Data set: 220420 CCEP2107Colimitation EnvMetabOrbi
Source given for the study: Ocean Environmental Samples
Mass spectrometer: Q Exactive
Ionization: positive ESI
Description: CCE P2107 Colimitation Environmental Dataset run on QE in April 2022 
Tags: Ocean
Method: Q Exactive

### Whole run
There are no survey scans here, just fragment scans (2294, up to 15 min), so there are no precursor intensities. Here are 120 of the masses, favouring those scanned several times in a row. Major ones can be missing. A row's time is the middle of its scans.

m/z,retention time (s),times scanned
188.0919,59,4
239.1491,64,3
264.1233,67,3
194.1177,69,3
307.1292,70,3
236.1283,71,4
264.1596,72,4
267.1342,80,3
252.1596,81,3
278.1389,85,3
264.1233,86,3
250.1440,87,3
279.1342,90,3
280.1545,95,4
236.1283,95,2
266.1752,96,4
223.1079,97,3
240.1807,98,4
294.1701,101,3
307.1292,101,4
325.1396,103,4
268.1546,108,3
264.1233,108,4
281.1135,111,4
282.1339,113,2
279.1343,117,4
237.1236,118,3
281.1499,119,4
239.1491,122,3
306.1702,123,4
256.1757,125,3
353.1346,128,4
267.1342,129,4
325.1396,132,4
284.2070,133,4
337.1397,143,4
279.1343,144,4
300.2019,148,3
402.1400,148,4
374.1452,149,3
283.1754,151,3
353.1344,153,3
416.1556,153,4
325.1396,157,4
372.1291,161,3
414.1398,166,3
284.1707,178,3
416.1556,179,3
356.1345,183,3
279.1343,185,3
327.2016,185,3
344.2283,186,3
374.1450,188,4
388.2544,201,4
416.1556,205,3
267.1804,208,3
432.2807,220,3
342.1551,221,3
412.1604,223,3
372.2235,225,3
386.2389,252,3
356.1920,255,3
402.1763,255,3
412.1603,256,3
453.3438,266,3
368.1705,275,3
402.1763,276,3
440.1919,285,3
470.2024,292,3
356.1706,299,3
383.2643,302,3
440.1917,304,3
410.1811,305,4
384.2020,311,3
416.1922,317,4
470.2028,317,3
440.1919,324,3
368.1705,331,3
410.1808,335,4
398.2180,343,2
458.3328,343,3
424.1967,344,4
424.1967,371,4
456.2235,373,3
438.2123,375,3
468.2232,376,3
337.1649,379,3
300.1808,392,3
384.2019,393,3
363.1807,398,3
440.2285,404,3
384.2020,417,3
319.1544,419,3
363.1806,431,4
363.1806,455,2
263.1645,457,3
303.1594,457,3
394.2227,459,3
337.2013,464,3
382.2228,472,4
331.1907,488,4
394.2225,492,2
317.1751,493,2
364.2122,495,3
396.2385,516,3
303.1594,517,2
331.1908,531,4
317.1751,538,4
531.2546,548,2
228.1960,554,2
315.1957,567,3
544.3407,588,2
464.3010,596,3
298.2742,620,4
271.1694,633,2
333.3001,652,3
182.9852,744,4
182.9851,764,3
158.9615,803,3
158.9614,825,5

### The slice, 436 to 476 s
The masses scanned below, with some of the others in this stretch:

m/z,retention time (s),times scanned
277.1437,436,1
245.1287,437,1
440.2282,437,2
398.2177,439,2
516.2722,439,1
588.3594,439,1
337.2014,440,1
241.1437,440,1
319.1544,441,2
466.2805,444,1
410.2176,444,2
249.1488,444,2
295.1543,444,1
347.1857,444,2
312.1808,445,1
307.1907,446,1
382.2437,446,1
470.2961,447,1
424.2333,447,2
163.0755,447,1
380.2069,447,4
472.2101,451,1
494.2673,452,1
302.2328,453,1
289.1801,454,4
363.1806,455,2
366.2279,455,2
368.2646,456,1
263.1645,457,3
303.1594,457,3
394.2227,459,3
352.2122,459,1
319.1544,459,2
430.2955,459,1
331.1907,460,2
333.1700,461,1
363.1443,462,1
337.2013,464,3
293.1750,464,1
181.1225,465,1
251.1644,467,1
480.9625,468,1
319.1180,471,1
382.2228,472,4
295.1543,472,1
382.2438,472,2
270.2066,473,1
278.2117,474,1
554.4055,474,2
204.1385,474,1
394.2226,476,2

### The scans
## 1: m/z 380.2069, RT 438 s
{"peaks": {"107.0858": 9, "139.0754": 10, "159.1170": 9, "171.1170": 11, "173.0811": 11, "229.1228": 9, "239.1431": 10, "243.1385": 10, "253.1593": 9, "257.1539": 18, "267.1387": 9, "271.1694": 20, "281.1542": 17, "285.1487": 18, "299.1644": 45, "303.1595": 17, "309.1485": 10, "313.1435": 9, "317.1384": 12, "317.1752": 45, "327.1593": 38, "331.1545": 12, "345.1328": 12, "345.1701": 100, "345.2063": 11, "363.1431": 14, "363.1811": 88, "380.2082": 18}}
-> Ion C20H30NO6+, likely [M+NH4]+ of C20H26O6; structure open.
Peak formulas, by exact mass:
  380.2082 = C20H30NO6+ (precursor)
  363.1811 = C20H27O6+ (loss of NH3)
  345.1701 = C20H25O5+ (loss of H2O + NH3)
  331.1545 = C19H23O5+
  327.1593 = C20H23O4+ (loss of 2 H2O + NH3)
  317.1752 = C19H25O4+ (loss of CH5NO2)
  317.1384 = C18H21O5+
  313.1435 = C19H21O4+
  309.1485 = C20H21O3+
  303.1595 = C18H23O4+ (loss of C2H7NO2)
  299.1644 = C19H23O3+
  285.1487 = C18H21O3+
  281.1542 = C19H21O2+
  271.1694 = C18H23O2+ (loss of C2H7NO4)
  267.1387 = C18H19O2+
  257.1539 = C17H21O2+ (loss of C3H9NO4)
  253.1593 = C18H21O+
  243.1385 = C16H19O2+ (loss of C4H11NO4)
  239.1431 = C17H19O+
  229.1228 = C15H17O2+ (loss of C5H13NO4)
  173.0811 = C8H13O4+
  171.1170 = C13H15+
  159.1170 = C12H15+
  139.0754 = C8H11O2+
  107.0858 = C8H11+

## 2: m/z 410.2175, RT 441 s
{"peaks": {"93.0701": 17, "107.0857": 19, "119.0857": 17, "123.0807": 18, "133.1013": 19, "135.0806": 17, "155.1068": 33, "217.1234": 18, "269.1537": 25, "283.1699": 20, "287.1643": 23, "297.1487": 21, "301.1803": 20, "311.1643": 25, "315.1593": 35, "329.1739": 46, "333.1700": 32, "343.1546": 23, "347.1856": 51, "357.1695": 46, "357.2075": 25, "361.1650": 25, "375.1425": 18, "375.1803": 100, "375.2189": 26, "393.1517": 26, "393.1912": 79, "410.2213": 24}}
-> Ion C21H32NO7+, likely [M+NH4]+ of C21H28O7; structure open.
Peak formulas, by exact mass:
  410.2213 = C21H32NO7+ (precursor)
  393.1912 = C21H29O7+ (loss of NH3)
  375.1803 = C21H27O6+ (loss of H2O + NH3)
  361.1650 = C20H25O6+
  357.1695 = C21H25O5+ (loss of 2 H2O + NH3)
  347.1856 = C20H27O5+ (loss of CH5NO2)
  343.1546 = C20H23O5+
  333.1700 = C19H25O5+ (loss of C2H7NO2)
  315.1593 = C19H23O4+
  311.1643 = C20H23O3+
  301.1803 = C19H25O3+ (loss of C2H7NO4)
  297.1487 = C19H21O3+
  287.1643 = C18H23O3+ (loss of C3H9NO4)
  283.1699 = C19H23O2+
  269.1537 = C18H21O2+
  217.1234 = C14H17O2+ (loss of C7H15NO5)
  155.1068 = C9H15O2+
  135.0806 = C9H11O+
  133.1013 = C10H13+
  123.0807 = C8H11O+
  119.0857 = C9H11+
  107.0857 = C8H11+
  93.0701 = C7H9+

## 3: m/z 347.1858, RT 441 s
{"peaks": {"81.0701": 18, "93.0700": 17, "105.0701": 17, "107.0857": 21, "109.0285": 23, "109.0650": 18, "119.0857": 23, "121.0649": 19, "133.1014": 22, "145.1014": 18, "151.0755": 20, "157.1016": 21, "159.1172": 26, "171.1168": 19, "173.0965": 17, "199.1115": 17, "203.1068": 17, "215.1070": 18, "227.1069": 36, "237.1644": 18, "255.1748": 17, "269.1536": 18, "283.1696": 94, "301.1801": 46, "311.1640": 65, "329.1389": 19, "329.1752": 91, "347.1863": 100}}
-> Composition C20H27O5+; not identified further.
Peak formulas, by exact mass:
  347.1863 = C20H27O5+ (precursor)
  329.1752 = C20H25O4+ (loss of H2O)
  311.1640 = C20H23O3+ (loss of 2 H2O)
  301.1801 = C19H25O3+ (loss of CH2O2)
  283.1696 = C19H23O2+ (loss of CH2O2 + H2O)
  269.1536 = C18H21O2+ (loss of C2H6O3)
  255.1748 = C18H23O+ (loss of C2H4O4)
  237.1644 = C18H21+ (loss of C2H6O5)
  227.1069 = C15H15O2+ (loss of C5H12O3)
  215.1070 = C14H15O2+ (loss of C6H12O3)
  203.1068 = C13H15O2+ (loss of C7H12O3)
  199.1115 = C14H15O+ (loss of C6H12O4)
  173.0965 = C12H13O+ (loss of C8H14O4)
  171.1168 = C13H15+ (loss of C7H12O5)
  159.1172 = C12H15+ (loss of C8H12O5)
  157.1016 = C12H13+ (loss of C8H14O5)
  151.0755 = C9H11O2+ (loss of C11H16O3)
  145.1014 = C11H13+
  133.1014 = C10H13+
  121.0649 = C8H9O+
  119.0857 = C9H11+
  109.0650 = C7H9O+
  109.0285 = C6H5O2+
  107.0857 = C8H11+
  105.0701 = C8H9+
  93.0700 = C7H9+
  81.0701 = C6H9+

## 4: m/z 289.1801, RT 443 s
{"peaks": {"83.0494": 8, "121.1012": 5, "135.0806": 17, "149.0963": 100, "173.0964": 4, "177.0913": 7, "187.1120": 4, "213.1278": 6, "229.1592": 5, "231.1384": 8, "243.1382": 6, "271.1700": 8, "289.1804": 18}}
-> Composition C18H25O3+; not identified further.
Peak formulas, by exact mass:
  289.1804 = C18H25O3+ (precursor)
  271.1700 = C18H23O2+ (loss of H2O)
  243.1382 = C16H19O2+ (loss of C2H6O)
  231.1384 = C15H19O2+ (loss of C3H6O)
  229.1592 = C16H21O+ (loss of C2H4O2)
  213.1278 = C15H17O+ (loss of C3H8O2)
  187.1120 = C13H15O+ (loss of C5H10O2)
  177.0913 = C11H13O2+ (loss of C7H12O)
  173.0964 = C12H13O+ (loss of C6H12O2)
  149.0963 = C10H13O+ (loss of C8H12O2)
  135.0806 = C9H11O+ (loss of C9H14O2)
  121.1012 = C9H13+ (loss of C9H12O3)
  83.0494 = C5H7O+

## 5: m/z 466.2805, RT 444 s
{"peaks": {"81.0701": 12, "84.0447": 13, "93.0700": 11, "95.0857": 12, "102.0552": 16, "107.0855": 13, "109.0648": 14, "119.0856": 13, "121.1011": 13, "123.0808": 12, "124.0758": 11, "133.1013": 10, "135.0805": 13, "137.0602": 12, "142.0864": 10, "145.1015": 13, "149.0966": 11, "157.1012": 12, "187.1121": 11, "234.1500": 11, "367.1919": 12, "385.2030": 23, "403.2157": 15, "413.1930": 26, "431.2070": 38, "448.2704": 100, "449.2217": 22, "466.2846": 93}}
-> Losses from the precursor: H2O to 448.2704. Fragments with one fitting formula: 157.1012 C12H13+, 149.0966 C10H13O+, 145.1015 C11H13+, 142.0864 C7H12NO2+, 137.0602 C8H9O2+, 135.0805 C9H11O+, 133.1013 C10H13+, 124.0758 C7H10NO+, 123.0808 C8H11O+, 121.1011 C9H13+, 119.0856 C9H11+, 109.0648 C7H9O+, 107.0855 C8H11+, 102.0552 C4H8NO2+, 95.0857 C7H11+, 93.0700 C7H9+, 84.0447 C4H6NO+, 81.0701 C6H9+.

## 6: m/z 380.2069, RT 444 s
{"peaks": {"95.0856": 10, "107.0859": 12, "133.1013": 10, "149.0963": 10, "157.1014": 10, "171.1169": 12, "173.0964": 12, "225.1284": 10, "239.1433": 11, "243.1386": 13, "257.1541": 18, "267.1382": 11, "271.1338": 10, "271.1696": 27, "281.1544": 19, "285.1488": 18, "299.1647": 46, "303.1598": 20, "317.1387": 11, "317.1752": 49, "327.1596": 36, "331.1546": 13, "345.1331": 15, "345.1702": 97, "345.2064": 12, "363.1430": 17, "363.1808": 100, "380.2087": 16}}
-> Ion C20H30NO6+, likely [M+NH4]+ of C20H26O6; structure open.
Peak formulas, by exact mass:
  380.2087 = C20H30NO6+ (precursor)
  363.1808 = C20H27O6+ (loss of NH3)
  345.1702 = C20H25O5+ (loss of H2O + NH3)
  331.1546 = C19H23O5+
  327.1596 = C20H23O4+ (loss of 2 H2O + NH3)
  317.1752 = C19H25O4+ (loss of CH5NO2)
  317.1387 = C18H21O5+
  303.1598 = C18H23O4+ (loss of C2H7NO2)
  299.1647 = C19H23O3+
  285.1488 = C18H21O3+
  281.1544 = C19H21O2+
  271.1696 = C18H23O2+ (loss of C2H7NO4)
  271.1338 = C17H19O3+
  267.1382 = C18H19O2+
  257.1541 = C17H21O2+ (loss of C3H9NO4)
  243.1386 = C16H19O2+ (loss of C4H11NO4)
  239.1433 = C17H19O+
  173.0964 = C12H13O+
  171.1169 = C13H15+
  157.1014 = C12H13+
  149.0963 = C10H13O+
  133.1013 = C10H13+
  107.0859 = C8H11+
  95.0856 = C7H11+

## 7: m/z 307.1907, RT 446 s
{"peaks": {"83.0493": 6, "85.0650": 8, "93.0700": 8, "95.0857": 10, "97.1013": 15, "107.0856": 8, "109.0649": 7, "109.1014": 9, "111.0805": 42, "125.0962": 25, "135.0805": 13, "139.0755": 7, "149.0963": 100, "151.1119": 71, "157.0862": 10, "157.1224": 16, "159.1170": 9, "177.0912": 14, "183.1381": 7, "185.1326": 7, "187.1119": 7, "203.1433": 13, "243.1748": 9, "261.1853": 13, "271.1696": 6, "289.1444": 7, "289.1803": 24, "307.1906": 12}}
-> Composition C18H27O4+; not identified further.
Peak formulas, by exact mass:
  307.1906 = C18H27O4+ (precursor)
  289.1803 = C18H25O3+ (loss of H2O)
  271.1696 = C18H23O2+ (loss of 2 H2O)
  261.1853 = C17H25O2+ (loss of CH2O2)
  243.1748 = C17H23O+ (loss of CH2O2 + H2O)
  203.1433 = C14H19O+ (loss of C4H8O3)
  187.1119 = C13H15O+ (loss of C5H12O3)
  185.1326 = C14H17+ (loss of C4H10O4)
  183.1381 = C11H19O2+ (loss of C7H8O2)
  177.0912 = C11H13O2+ (loss of C7H14O2)
  159.1170 = C12H15+ (loss of C6H12O4)
  157.1224 = C9H17O2+ (loss of C9H10O2)
  157.0862 = C8H13O3+ (loss of C10H14O)
  151.1119 = C10H15O+ (loss of C8H12O3)
  149.0963 = C10H13O+ (loss of C8H14O3)
  139.0755 = C8H11O2+ (loss of C10H16O2)
  135.0805 = C9H11O+ (loss of C9H16O3)
  125.0962 = C8H13O+ (loss of C10H14O3)
  111.0805 = C7H11O+ (loss of C11H16O3)
  109.1014 = C8H13+ (loss of C10H14O4)
  109.0649 = C7H9O+ (loss of C11H18O3)
  107.0856 = C8H11+
  97.1013 = C7H13+
  95.0857 = C7H11+
  93.0700 = C7H9+
  85.0650 = C5H9O+
  83.0493 = C5H7O+

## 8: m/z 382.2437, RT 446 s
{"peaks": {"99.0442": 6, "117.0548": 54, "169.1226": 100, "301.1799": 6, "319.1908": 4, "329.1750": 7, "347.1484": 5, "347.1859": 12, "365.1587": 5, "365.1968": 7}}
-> Ion C17H36NO8+, likely [M+NH4]+ of C17H32O8; structure open.
Peak formulas, by exact mass:
  169.1226 = C10H17O2+
  117.0548 = C5H9O3+
  99.0442 = C5H7O2+

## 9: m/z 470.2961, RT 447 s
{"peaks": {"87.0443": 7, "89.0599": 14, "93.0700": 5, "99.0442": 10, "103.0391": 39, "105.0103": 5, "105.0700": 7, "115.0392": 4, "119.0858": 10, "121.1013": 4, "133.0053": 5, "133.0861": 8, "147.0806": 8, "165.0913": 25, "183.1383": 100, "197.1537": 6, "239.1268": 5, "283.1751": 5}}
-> Ion C21H44NO10+, likely [M+NH4]+ of C21H40O10; structure open.
Peak formulas, by exact mass:
  283.1751 = C12H27O7+ (loss of C9H17NO3)
  197.1537 = C12H21O2+
  183.1383 = C11H19O2+
  165.0913 = C10H13O2+
  147.0806 = C10H11O+
  133.0861 = C6H13O3+
  121.1013 = C9H13+
  119.0858 = C9H11+
  115.0392 = C5H7O3+
  105.0700 = C8H9+
  103.0391 = C4H7O3+
  99.0442 = C5H7O2+
  93.0700 = C7H9+
  89.0599 = C4H9O2+
  87.0443 = C4H7O2+

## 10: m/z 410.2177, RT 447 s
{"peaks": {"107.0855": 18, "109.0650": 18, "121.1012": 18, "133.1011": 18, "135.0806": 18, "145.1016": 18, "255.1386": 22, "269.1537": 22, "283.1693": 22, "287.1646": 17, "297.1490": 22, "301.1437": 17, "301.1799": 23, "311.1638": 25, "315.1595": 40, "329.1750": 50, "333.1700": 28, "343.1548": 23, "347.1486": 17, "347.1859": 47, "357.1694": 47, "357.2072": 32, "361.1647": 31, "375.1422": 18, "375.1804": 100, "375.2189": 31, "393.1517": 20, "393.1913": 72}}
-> Ion C21H32NO7+, likely [M+NH4]+ of C21H28O7; structure open.
Peak formulas, by exact mass:
  393.1913 = C21H29O7+ (loss of NH3)
  375.1804 = C21H27O6+ (loss of H2O + NH3)
  361.1647 = C20H25O6+
  357.1694 = C21H25O5+ (loss of 2 H2O + NH3)
  347.1859 = C20H27O5+ (loss of CH5NO2)
  347.1486 = C19H23O6+
  343.1548 = C20H23O5+
  333.1700 = C19H25O5+ (loss of C2H7NO2)
  329.1750 = C20H25O4+
  315.1595 = C19H23O4+
  311.1638 = C20H23O3+
  301.1799 = C19H25O3+ (loss of C2H7NO4)
  301.1437 = C18H21O4+
  297.1490 = C19H21O3+
  287.1646 = C18H23O3+ (loss of C3H9NO4)
  283.1693 = C19H23O2+
  269.1537 = C18H21O2+
  145.1016 = C11H13+
  135.0806 = C9H11O+
  133.1011 = C10H13+
  121.1012 = C9H13+
  109.0650 = C7H9O+
  107.0855 = C8H11+

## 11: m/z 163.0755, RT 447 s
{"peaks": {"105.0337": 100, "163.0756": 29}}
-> Composition C10H11O2+; not identified further.
Peak formulas, by exact mass:
  163.0756 = C10H11O2+ (precursor)
  105.0337 = C7H5O+ (loss of C3H6O)

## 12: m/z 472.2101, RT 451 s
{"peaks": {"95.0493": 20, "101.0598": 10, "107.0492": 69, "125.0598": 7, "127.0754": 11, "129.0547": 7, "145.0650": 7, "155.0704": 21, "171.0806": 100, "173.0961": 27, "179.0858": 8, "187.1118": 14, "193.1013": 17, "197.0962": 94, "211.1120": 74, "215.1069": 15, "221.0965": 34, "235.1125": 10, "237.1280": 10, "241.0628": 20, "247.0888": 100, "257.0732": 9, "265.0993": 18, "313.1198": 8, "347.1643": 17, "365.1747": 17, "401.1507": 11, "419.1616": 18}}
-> Ion formula probably C23H35ClNO7+.
Peak formulas, by exact mass:
  419.1616 = C23H28ClO5+ (loss of 2 H2O + NH3)
  365.1747 = C20H28ClNO3+•
  347.1643 = C20H26ClNO2+•
  313.1198 = C16H22ClO4+ (loss of C7H13NO3)
  265.0993 = C15H18ClO2+
  257.0732 = C16H14ClO+
  247.0888 = C15H16ClO+
  241.0628 = C12H14ClO3+
  237.1280 = C17H17O+
  235.1125 = C17H15O+
  221.0965 = C16H13O+
  215.1069 = C14H15O2+
  211.1120 = C15H15O+
  197.0962 = C14H13O+
  193.1013 = C15H13+
  187.1118 = C13H15O+
  179.0858 = C14H11+
  173.0961 = C12H13O+
  171.0806 = C12H11O+
  155.0704 = C8H11O3+
  145.0650 = C10H9O+
  129.0547 = C6H9O3+
  127.0754 = C7H11O2+
  125.0598 = C7H9O2+
  107.0492 = C7H7O+
  101.0598 = C5H9O2+
  95.0493 = C6H7O+

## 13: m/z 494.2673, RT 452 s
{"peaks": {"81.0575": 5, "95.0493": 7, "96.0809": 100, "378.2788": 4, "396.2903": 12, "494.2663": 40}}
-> Candidate ion formulas, none certain: C26H41NO6P+ 0.85. The first would be C26H40NO6P as [M+H]+. If C26H41NO6P+: fragments: 396.2903 C26H38NO2+, 96.0809 C6H10N+, 95.0493 C6H7O+. Losses from the precursor: H3PO4 to 396.2903.

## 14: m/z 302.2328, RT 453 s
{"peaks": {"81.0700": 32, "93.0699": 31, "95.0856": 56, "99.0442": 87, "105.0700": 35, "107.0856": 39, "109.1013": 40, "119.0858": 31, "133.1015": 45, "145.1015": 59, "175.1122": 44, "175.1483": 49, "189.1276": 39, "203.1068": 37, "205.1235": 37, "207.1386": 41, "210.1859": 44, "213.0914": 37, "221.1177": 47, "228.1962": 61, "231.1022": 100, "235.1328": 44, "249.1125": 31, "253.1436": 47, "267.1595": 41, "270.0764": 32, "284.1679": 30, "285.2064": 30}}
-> Ion formula probably C16H32NO4+.
Peak formulas, by exact mass:
  285.2064 = C16H29O4+ (loss of NH3)
  228.1962 = C13H26NO2+ (loss of C3H6O2)
  210.1859 = C13H24NO+ (loss of C3H8O3)
  207.1386 = C13H19O2+
  189.1276 = C13H17O+
  175.1483 = C13H19+
  145.1015 = C11H13+
  133.1015 = C10H13+
  119.0858 = C9H11+
  109.1013 = C8H13+ (loss of C8H19NO4)
  107.0856 = C8H11+
  105.0700 = C8H9+
  99.0442 = C5H7O2+
  95.0856 = C7H11+
  93.0699 = C7H9+
  81.0700 = C6H9+

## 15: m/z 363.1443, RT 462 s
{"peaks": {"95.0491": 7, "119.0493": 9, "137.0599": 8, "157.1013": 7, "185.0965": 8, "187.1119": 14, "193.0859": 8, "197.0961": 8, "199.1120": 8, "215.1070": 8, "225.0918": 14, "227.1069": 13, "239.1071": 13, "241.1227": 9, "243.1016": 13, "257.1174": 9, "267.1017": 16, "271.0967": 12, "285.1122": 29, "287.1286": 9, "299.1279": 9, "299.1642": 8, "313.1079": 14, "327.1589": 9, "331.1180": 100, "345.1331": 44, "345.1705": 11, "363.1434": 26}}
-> Composition C19H23O7+; not identified further.
Peak formulas, by exact mass:
  363.1434 = C19H23O7+ (precursor)
  345.1331 = C19H21O6+ (loss of H2O)
  331.1180 = C18H19O6+ (loss of CH4O)
  313.1079 = C18H17O5+
  299.1279 = C18H19O4+ (loss of CH2O2 + H2O)
  287.1286 = C17H19O4+ (loss of C2H4O3)
  285.1122 = C17H17O4+ (loss of C2H6O3)
  271.0967 = C16H15O4+ (loss of C3H8O3)
  267.1017 = C17H15O3+
  257.1174 = C16H17O3+ (loss of C3H6O4)
  243.1016 = C15H15O3+ (loss of C4H8O4)
  241.1227 = C16H17O2+ (loss of C3H6O5)
  239.1071 = C16H15O2+ (loss of C3H8O5)
  227.1069 = C15H15O2+ (loss of C4H8O5)
  225.0918 = C15H13O2+ (loss of C4H10O5)
  215.1070 = C14H15O2+ (loss of C5H8O5)
  199.1120 = C14H15O+ (loss of C5H8O6)
  197.0961 = C14H13O+ (loss of C5H10O6)
  193.0859 = C11H13O3+ (loss of C8H10O4)
  187.1119 = C13H15O+ (loss of C6H8O6)
  185.0965 = C13H13O+ (loss of C6H10O6)
  157.1013 = C12H13+
  137.0599 = C8H9O2+
  119.0493 = C8H7O+
  95.0491 = C6H7O+

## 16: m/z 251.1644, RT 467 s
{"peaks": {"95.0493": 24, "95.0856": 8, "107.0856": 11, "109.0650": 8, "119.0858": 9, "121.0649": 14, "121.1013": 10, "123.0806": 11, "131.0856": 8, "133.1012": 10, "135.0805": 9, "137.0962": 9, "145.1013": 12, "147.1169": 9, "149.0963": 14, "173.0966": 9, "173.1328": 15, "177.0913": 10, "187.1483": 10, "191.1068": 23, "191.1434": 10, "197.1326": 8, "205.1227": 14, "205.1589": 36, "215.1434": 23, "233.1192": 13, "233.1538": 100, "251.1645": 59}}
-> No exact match. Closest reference: artemisinin, CC1CCC2C(C)C(=O)OC3OC4(C)CCC1C32OO4 ([M+H-H2O]+ 265.1434), shifted by -13.9793 (+H2 -O). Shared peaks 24, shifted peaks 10. That gives C15H23O3+. Likely change: a carbonyl reduced to CH2. The link is tentative.
Peak formulas, by exact mass:
  251.1645 = C15H23O3+ (precursor)
  233.1538 = C15H21O2+ (loss of H2O)
  215.1434 = C15H19O+ (loss of 2 H2O)
  205.1589 = C14H21O+ (loss of CH2O2)
  205.1227 = C13H17O2+ (loss of C2H6O)
  197.1326 = C15H17+ (loss of 3 H2O)
  191.1434 = C13H19O+ (loss of C2H4O2)
  191.1068 = C12H15O2+ (loss of C3H8O)
  187.1483 = C14H19+ (loss of CH2O2 + H2O)
  177.0913 = C11H13O2+ (loss of C4H10O)
  173.1328 = C13H17+ (loss of C2H6O3)
  173.0966 = C12H13O+
  149.0963 = C10H13O+ (loss of C5H10O2)
  147.1169 = C11H15+ (loss of C4H8O3)
  145.1013 = C11H13+ (loss of C4H10O3)
  137.0962 = C9H13O+ (loss of C6H10O2)
  135.0805 = C9H11O+ (loss of C6H12O2)
  133.1012 = C10H13+ (loss of C5H10O3)
  131.0856 = C10H11+ (loss of C5H12O3)
  123.0806 = C8H11O+ (loss of C7H12O2)
  121.1013 = C9H13+ (loss of C6H10O3)
  121.0649 = C8H9O+ (loss of C7H14O2)
  119.0858 = C9H11+ (loss of C6H12O3)
  109.0650 = C7H9O+ (loss of C8H14O2)
  107.0856 = C8H11+ (loss of C7H12O3)
  95.0856 = C7H11+ (loss of C8H12O3)
  95.0493 = C6H7O+ (loss of C9H16O2)

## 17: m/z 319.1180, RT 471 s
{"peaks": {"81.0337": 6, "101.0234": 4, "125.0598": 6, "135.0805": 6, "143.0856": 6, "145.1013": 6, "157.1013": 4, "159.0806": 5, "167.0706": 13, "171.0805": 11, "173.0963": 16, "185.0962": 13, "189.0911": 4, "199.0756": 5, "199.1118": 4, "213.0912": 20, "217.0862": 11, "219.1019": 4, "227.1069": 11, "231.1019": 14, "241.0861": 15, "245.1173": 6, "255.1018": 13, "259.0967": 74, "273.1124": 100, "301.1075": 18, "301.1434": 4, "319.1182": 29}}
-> Ion C17H19O6+, likely [M+H]+ of C17H18O6; structure open.
Peak formulas, by exact mass:
  319.1182 = C17H19O6+ (precursor)
  301.1075 = C17H17O5+ (loss of H2O)
  273.1124 = C16H17O4+ (loss of CH2O2)
  259.0967 = C15H15O4+ (loss of C2H4O2)
  255.1018 = C16H15O3+ (loss of CH2O2 + H2O)
  245.1173 = C15H17O3+ (loss of C2H2O3)
  241.0861 = C15H13O3+ (loss of C2H6O3)
  231.1019 = C14H15O3+ (loss of C3H4O3)
  227.1069 = C15H15O2+ (loss of C2H4O4)
  219.1019 = C13H15O3+ (loss of C4H4O3)
  217.0862 = C13H13O3+ (loss of C4H6O3)
  213.0912 = C14H13O2+ (loss of C3H6O4)
  199.1118 = C14H15O+ (loss of C3H4O5)
  199.0756 = C13H11O2+ (loss of C4H8O4)
  189.0911 = C12H13O2+ (loss of C5H6O4)
  185.0962 = C13H13O+ (loss of C4H6O5)
  173.0963 = C12H13O+ (loss of C5H6O5)
  171.0805 = C12H11O+ (loss of C5H8O5)
  167.0706 = C9H11O3+ (loss of C8H8O3)
  159.0806 = C11H11O+ (loss of C6H8O5)
  157.1013 = C12H13+ (loss of C5H6O6)
  145.1013 = C11H13+ (loss of C6H6O6)
  143.0856 = C11H11+ (loss of C6H8O6)
  135.0805 = C9H11O+ (loss of C8H8O5)
  125.0598 = C7H9O2+ (loss of C10H10O4)
  101.0234 = C4H5O3+
  81.0337 = C5H5O+

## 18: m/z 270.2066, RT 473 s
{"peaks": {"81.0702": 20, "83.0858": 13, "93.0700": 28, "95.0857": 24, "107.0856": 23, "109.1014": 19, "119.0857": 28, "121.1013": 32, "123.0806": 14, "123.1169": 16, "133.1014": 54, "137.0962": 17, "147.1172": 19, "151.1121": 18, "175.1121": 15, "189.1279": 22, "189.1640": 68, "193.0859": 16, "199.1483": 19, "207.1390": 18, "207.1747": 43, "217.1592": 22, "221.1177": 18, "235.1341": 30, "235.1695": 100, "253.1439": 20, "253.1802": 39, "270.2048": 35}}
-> Ion C15H28NO3+, likely [M+NH4]+ of C15H24O3; structure open.
Peak formulas, by exact mass:
  270.2048 = C15H28NO3+ (precursor)
  253.1802 = C15H25O3+ (loss of NH3)
  235.1695 = C15H23O2+ (loss of H2O + NH3)
  217.1592 = C15H21O+ (loss of 2 H2O + NH3)
  207.1747 = C14H23O+ (loss of CH5NO2)
  207.1390 = C13H19O2+
  199.1483 = C15H19+
  189.1640 = C14H21+
  189.1279 = C13H17O+
  175.1121 = C12H15O+
  151.1121 = C10H15O+ (loss of C5H13NO2)
  147.1172 = C11H15+
  137.0962 = C9H13O+ (loss of C6H15NO2)
  133.1014 = C10H13+
  123.1169 = C9H15+ (loss of C6H13NO3)
  123.0806 = C8H11O+ (loss of C7H17NO2)
  121.1013 = C9H13+ (loss of C6H15NO3)
  119.0857 = C9H11+
  109.1014 = C8H13+ (loss of C7H15NO3)
  107.0856 = C8H11+ (loss of C7H17NO3)
  95.0857 = C7H11+ (loss of C8H17NO3)
  93.0700 = C7H9+ (loss of C8H19NO3)
  83.0858 = C6H11+ (loss of C9H17NO3)
  81.0702 = C6H9+ (loss of C9H19NO3)

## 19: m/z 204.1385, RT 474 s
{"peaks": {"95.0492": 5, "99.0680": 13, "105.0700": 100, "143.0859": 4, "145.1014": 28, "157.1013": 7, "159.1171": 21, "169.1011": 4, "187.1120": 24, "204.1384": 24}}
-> Composition C13H18NO+; not identified further.
Peak formulas, by exact mass:
  204.1384 = C13H18NO+ (precursor)
  187.1120 = C13H15O+ (loss of NH3)
  169.1011 = C13H13+ (loss of H2O + NH3)
  159.1171 = C12H15+ (loss of CH3NO)
  157.1013 = C12H13+ (loss of CH5NO)
  145.1014 = C11H13+ (loss of C2H5NO)
  143.0859 = C11H11+ (loss of C2H7NO)
  105.0700 = C8H9+ (loss of C5H9NO)
  95.0492 = C6H7O+ (loss of C7H11N)

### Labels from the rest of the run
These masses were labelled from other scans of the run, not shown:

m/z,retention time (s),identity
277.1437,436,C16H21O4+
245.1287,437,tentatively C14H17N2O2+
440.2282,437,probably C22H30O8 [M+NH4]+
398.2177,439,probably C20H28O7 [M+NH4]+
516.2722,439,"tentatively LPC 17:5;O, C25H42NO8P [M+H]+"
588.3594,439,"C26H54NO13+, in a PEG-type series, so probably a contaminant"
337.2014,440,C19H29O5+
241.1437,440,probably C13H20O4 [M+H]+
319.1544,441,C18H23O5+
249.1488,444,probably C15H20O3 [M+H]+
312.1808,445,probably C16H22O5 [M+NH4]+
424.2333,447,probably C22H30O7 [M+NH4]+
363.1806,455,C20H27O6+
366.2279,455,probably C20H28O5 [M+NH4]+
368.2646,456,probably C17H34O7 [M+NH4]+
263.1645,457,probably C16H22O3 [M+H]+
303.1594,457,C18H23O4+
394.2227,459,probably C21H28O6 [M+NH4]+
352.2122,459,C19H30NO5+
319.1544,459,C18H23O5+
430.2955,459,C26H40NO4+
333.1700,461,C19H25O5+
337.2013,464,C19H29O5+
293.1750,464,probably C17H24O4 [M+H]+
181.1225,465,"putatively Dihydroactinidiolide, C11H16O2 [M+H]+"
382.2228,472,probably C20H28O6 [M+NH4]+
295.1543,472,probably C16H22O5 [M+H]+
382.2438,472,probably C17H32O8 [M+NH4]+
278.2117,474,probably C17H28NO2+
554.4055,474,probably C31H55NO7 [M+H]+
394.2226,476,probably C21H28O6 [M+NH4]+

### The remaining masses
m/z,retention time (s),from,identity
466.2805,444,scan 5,unknown
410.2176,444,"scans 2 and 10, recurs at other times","probably C21H28O7 [M+NH4]+ (perhaps background, or a peak's tail)"
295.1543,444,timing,probably [M+H]+ of the molecule that gives 312.1808 (C16H22O5)
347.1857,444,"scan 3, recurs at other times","C20H27O5+ (perhaps background, or a peak's tail)"
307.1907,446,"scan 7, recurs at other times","C18H27O4+ (perhaps background, or a peak's tail)"
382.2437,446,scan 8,probably C17H32O8 [M+NH4]+
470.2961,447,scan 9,probably C21H40O10 [M+NH4]+
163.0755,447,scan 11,C10H11O2+
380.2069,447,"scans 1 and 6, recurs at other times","probably C20H26O6 [M+NH4]+ (perhaps background, or a peak's tail)"
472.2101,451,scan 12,tentatively C23H35ClNO7+
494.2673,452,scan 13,unknown
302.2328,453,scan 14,tentatively C16H32NO4+
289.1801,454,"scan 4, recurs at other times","C18H25O3+ (perhaps background, or a peak's tail)"
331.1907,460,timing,probably [M+H-H2O]+ of the molecule that gives 366.2279 (C20H28O5)
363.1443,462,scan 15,C19H23O7+
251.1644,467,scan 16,C15H23O3+
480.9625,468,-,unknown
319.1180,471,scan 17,probably C17H18O6 [M+H]+
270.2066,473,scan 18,probably C15H24O3 [M+NH4]+
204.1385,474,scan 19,C13H18NO+

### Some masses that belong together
- At 445 s, 2 masses probably come from one molecule, C16H22O5: 312.1808 [M+NH4]+ and 295.1543 [M+H]+.
- At 455 s, 2 masses probably come from one molecule, C20H28O5: 366.2279 [M+NH4]+ and 331.1907 [M+H-H2O]+.